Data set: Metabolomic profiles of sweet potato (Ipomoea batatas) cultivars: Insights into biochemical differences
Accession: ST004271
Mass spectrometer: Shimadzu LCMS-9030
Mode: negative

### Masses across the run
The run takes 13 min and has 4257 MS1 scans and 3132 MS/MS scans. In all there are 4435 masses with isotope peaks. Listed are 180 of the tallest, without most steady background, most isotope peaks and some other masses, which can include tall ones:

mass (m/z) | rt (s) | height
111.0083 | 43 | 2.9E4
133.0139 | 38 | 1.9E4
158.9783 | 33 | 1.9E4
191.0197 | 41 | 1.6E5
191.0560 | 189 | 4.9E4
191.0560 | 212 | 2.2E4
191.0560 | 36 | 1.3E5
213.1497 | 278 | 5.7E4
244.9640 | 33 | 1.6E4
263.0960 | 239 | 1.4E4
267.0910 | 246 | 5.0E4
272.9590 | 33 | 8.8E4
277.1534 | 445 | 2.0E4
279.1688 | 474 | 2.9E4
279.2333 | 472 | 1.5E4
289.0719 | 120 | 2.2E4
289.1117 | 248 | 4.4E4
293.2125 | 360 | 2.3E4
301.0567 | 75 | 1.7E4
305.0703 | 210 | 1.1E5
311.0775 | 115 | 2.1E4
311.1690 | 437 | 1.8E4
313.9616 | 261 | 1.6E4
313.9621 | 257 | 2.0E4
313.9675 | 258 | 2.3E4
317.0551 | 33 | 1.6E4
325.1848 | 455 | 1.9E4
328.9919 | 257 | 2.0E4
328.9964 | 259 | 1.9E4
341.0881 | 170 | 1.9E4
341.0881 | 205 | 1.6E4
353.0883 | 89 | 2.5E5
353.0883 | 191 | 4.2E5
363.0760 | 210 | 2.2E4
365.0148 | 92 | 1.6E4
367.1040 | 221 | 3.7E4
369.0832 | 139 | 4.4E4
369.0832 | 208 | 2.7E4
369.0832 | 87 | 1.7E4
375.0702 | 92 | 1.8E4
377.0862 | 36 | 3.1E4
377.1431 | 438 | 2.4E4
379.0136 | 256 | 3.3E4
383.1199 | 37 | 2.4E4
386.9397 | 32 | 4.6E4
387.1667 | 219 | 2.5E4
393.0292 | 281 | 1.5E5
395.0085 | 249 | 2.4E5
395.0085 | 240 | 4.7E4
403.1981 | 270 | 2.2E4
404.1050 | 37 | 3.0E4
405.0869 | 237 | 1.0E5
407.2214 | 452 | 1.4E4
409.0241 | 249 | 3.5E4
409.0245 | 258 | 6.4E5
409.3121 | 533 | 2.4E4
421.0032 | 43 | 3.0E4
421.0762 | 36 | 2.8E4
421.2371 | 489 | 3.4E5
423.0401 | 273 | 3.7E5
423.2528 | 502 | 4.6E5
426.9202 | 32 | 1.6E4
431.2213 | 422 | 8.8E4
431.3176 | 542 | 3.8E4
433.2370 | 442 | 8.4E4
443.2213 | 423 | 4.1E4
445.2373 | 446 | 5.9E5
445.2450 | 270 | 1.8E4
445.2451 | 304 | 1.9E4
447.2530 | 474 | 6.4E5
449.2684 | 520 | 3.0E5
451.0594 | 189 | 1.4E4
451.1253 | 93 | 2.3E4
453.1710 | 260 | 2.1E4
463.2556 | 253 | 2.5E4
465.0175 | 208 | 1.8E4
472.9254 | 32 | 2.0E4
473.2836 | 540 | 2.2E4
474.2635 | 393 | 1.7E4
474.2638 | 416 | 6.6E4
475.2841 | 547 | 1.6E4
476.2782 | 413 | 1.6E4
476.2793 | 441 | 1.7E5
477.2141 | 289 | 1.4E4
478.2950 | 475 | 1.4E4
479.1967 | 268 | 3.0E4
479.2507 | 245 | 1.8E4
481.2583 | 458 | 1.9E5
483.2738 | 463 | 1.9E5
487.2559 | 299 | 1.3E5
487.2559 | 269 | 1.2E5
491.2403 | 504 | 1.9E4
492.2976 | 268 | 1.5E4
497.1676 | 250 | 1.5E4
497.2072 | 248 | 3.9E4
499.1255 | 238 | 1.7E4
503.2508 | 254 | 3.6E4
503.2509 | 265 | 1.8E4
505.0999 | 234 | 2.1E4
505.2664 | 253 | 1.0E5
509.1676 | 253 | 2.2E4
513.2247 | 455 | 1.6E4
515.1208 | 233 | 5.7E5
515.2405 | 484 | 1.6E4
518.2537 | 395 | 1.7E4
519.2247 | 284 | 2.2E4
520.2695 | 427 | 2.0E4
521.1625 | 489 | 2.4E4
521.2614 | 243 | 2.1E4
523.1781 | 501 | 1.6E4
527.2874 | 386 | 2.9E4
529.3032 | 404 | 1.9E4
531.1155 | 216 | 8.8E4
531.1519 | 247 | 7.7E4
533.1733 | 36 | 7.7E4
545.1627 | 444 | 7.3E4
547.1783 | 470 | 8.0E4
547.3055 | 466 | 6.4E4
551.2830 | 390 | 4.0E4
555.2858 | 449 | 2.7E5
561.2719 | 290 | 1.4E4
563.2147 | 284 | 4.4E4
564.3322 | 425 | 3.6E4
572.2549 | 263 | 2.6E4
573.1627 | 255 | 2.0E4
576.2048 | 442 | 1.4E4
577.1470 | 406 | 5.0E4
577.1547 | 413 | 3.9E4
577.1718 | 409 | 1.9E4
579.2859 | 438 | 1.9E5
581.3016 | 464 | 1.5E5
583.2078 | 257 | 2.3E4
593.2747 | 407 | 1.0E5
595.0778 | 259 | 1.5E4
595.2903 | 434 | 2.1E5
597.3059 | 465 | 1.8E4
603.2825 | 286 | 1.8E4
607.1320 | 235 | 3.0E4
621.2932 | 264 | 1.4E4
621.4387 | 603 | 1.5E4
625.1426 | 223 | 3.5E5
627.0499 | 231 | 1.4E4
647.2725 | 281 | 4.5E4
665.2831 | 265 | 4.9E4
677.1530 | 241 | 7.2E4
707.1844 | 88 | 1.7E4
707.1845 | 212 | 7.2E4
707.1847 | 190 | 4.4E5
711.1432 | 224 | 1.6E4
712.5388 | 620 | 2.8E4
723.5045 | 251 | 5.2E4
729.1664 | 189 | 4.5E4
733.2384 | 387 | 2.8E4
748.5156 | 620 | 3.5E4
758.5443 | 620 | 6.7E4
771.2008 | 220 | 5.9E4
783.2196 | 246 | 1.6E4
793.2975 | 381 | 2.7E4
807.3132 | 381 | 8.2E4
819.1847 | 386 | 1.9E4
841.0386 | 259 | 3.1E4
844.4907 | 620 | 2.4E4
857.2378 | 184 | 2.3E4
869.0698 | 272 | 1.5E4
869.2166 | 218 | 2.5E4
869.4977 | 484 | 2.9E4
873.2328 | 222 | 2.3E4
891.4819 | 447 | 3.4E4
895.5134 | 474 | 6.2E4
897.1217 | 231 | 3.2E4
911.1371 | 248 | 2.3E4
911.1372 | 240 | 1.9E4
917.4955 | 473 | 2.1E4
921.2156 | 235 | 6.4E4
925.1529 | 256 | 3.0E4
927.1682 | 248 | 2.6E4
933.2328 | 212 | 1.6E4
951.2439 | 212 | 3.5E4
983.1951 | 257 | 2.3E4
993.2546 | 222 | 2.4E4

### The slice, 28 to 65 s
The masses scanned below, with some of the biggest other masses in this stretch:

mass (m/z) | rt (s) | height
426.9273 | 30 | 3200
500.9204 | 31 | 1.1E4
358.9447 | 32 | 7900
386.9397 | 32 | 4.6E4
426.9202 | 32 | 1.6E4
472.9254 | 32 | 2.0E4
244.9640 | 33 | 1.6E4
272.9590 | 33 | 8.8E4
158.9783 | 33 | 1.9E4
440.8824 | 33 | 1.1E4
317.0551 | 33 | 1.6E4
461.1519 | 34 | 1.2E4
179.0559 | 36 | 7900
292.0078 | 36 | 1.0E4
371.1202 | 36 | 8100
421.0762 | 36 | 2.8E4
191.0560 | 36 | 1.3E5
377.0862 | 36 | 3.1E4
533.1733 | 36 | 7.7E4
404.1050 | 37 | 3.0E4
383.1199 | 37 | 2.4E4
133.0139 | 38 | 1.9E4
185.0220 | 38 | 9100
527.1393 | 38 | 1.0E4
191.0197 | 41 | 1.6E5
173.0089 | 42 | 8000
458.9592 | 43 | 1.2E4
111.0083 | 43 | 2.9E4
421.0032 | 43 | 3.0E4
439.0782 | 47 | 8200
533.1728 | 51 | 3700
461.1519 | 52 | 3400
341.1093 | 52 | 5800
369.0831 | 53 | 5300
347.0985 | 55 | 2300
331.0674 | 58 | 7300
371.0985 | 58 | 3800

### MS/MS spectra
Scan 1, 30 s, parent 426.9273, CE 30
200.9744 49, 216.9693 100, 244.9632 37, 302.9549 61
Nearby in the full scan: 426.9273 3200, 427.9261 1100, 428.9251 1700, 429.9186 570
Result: Reads as inorganic or metal-containing ion.

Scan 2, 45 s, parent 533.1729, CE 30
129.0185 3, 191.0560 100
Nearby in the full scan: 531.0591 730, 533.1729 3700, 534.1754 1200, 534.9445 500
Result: Ion formula probably C19H33O17-. A better scan would help confirm this.
Peaks: 191.0560 C7H11O6-

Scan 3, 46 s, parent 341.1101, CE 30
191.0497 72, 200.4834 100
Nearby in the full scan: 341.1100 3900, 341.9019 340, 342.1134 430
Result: Ion formula probably C12H21O11-. A better scan would help confirm this. Some main peaks are unassigned, so the spectrum may be mixed.

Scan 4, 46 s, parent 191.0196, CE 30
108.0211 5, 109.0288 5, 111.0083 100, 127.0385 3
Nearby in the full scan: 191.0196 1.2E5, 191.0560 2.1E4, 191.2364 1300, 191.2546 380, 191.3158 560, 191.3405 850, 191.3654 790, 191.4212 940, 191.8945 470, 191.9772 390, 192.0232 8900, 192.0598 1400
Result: [M-H]- of C6H8O7; a weak lead is Citric acid, O=C(O)CC(O)(CC(=O)O)C(=O)O or something close to it.
Possible structures for C6H8O7 [M-H]- (probability): Citric acid, O=C(O)CC(O)(CC(=O)O)C(=O)O: 0.48 | Glucaro-1,4-lactone, O=C1OC(C(O)C(=O)O)C(O)C1O: 0.08 | Isocitric acid, O=C(O)CC(C(=O)O)C(O)C(=O)O: 0.04 | none of these: 0.40
Peaks: 111.0083 C5H3O3- (CH4O4 lost)

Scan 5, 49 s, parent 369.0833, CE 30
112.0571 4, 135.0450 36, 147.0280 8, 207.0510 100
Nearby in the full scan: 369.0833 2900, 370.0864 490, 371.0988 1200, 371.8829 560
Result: Likely formula C16H18O10 ([M-H]-, ion C16H17O10-).
Possible structures for C16H18O10 [M-H]- (probability): O=C(C=Cc1ccc(O)c(O)c1)OC1CC(O)(C(=O)O)C(O)C(O)C1O: 0.16 | O=C(C=Cc1ccc(O)c(O)c1)OC1C(O)C(O)CC(O)(C(=O)O)C1O (in silico): 0.05 | none of these: 0.79
Peaks: 207.0510 C7H11O7- (C9H6O3 lost) | 135.0450 C8H7O2-

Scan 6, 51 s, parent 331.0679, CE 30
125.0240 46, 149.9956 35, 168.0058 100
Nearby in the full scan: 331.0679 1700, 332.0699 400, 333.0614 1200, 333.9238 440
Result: Likely formula C13H16O10 ([M-H]-, ion C13H15O10-).
Peaks: 168.0058 C7H4O5-• | 125.0240 C6H5O3-

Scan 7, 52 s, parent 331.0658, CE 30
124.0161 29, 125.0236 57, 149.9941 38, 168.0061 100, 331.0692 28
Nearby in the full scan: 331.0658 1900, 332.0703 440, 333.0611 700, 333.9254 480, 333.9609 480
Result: Likely formula C13H16O10 ([M-H]-, ion C13H15O10-).
Peaks: 331.0692 C13H15O10- (precursor) | 168.0061 C7H4O5-• | 125.0236 C6H5O3- | 124.0161 C6H4O3-•

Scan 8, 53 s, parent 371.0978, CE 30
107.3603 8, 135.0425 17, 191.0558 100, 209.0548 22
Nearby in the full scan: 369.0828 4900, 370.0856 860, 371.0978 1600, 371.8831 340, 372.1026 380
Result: Ion formula probably C16H19O10-. Another ion of the same compound would help confirm this.
Peaks: 191.0558 C7H11O6- (C9H8O4 lost)

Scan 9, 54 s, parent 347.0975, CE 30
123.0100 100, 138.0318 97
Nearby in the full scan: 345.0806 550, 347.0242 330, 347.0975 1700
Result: The ion is C14H19O10-. A better scan would help confirm this.

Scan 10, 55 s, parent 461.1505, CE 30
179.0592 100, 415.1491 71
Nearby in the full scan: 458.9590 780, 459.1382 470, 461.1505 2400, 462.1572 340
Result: Ion formula probably C16H29O15-. A better scan would help confirm this. Some main peaks are unassigned, so the spectrum may be mixed.

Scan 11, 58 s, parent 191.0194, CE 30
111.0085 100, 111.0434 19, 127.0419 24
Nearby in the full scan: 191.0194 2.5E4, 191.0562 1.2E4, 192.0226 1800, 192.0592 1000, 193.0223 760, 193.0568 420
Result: [M-H]- of C6H8O7; a weak lead is Citric acid, O=C(O)CC(O)(CC(=O)O)C(=O)O or something close to it.
Possible structures for C6H8O7 [M-H]- (probability): Citric acid, O=C(O)CC(O)(CC(=O)O)C(=O)O: 0.48 | none of these: 0.52
Peaks: 111.0085 C5H3O3- (CH4O4 lost)

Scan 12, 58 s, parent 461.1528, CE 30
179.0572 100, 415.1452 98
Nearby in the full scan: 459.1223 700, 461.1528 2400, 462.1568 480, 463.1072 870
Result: Ion formula probably C16H29O15-. A better scan would help confirm this.

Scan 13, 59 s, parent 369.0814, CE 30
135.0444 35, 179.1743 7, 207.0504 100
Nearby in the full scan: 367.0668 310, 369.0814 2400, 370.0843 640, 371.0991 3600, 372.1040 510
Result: Likely formula C16H18O10 ([M-H]-, ion C16H17O10-).
Possible structures for C16H18O10 [M-H]- (probability): O=C(C=Cc1ccc(O)c(O)c1)OC1CC(O)(C(=O)O)C(O)C(O)C1O: 0.21 | O=C(C=Cc1ccc(O)c(O)c1)OC1C(O)C(O)CC(O)(C(=O)O)C1O (in silico): 0.09 | none of these: 0.70
Peaks: 207.0504 C7H11O7- (C9H6O3 lost) | 135.0444 C8H7O2-

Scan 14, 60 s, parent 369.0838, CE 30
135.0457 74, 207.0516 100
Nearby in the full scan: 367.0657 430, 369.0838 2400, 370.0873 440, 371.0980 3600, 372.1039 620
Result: Likely formula C16H18O10 ([M-H]-, ion C16H17O10-).
Possible structures for C16H18O10 [M-H]- (probability): O=C(C=Cc1ccc(O)c(O)c1)OC1CC(O)(C(=O)O)C(O)C(O)C1O: 0.22 | O=C(C=Cc1ccc(O)c(O)c1)OC1C(O)C(O)CC(O)(C(=O)O)C1O (in silico): 0.07 | none of these: 0.71
Peaks: 207.0516 C7H11O7- (C9H6O3 lost) | 135.0457 C8H7O2-

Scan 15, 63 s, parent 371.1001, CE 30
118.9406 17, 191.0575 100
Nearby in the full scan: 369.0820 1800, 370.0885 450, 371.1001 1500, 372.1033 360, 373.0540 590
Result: The ion is C16H19O10-. A better scan would help confirm this.

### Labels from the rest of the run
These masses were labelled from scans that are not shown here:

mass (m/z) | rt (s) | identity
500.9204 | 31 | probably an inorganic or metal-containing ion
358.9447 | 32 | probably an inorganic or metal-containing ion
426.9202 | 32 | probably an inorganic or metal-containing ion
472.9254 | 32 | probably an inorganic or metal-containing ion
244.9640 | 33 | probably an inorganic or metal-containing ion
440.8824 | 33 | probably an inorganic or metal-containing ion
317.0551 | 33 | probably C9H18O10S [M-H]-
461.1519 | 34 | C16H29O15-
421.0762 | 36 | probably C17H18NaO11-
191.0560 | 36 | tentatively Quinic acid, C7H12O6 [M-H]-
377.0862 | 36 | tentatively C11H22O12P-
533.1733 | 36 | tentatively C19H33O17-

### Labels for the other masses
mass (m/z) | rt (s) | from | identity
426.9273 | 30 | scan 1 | probably an inorganic or metal-containing ion
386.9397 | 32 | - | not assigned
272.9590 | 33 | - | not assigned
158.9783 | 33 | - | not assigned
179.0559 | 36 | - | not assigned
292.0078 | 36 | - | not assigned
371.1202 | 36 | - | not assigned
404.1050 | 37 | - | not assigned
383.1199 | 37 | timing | probably [2M-H]- of the molecule that gives 191.0560 (tentatively Quinic acid)
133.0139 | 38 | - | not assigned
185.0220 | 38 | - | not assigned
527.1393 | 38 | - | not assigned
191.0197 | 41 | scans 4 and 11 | tentatively Citric acid or an isomer, C6H8O7 [M-H]-
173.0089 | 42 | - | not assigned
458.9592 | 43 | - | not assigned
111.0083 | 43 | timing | probably an in-source fragment of the molecule that gives 191.0197 (tentatively Citric acid or an isomer)
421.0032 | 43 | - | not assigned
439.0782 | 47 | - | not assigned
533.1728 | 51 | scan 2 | tentatively C19H33O17-
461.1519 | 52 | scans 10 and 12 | tentatively C16H29O15- (the spectrum may be mixed)
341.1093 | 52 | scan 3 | tentatively C12H21O11- (the spectrum may be mixed)
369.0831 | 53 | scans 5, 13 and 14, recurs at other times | probably C16H18O10 [M-H]- (perhaps background, or a peak's tail)
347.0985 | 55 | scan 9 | probably C14H19O10-
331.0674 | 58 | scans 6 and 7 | probably C13H16O10 [M-H]-
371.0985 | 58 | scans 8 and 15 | tentatively C16H19O10-

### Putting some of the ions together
- At 36 s, 2 masses probably come from one molecule, tentatively Quinic acid (C7H12O6): 191.0560 [M-H]- and 383.1199 [2M-H]-.
- At 41 s, 2 masses probably come from one molecule, tentatively Citric acid or an isomer (C6H8O7): 191.0197 [M-H]- and 111.0083 fragment.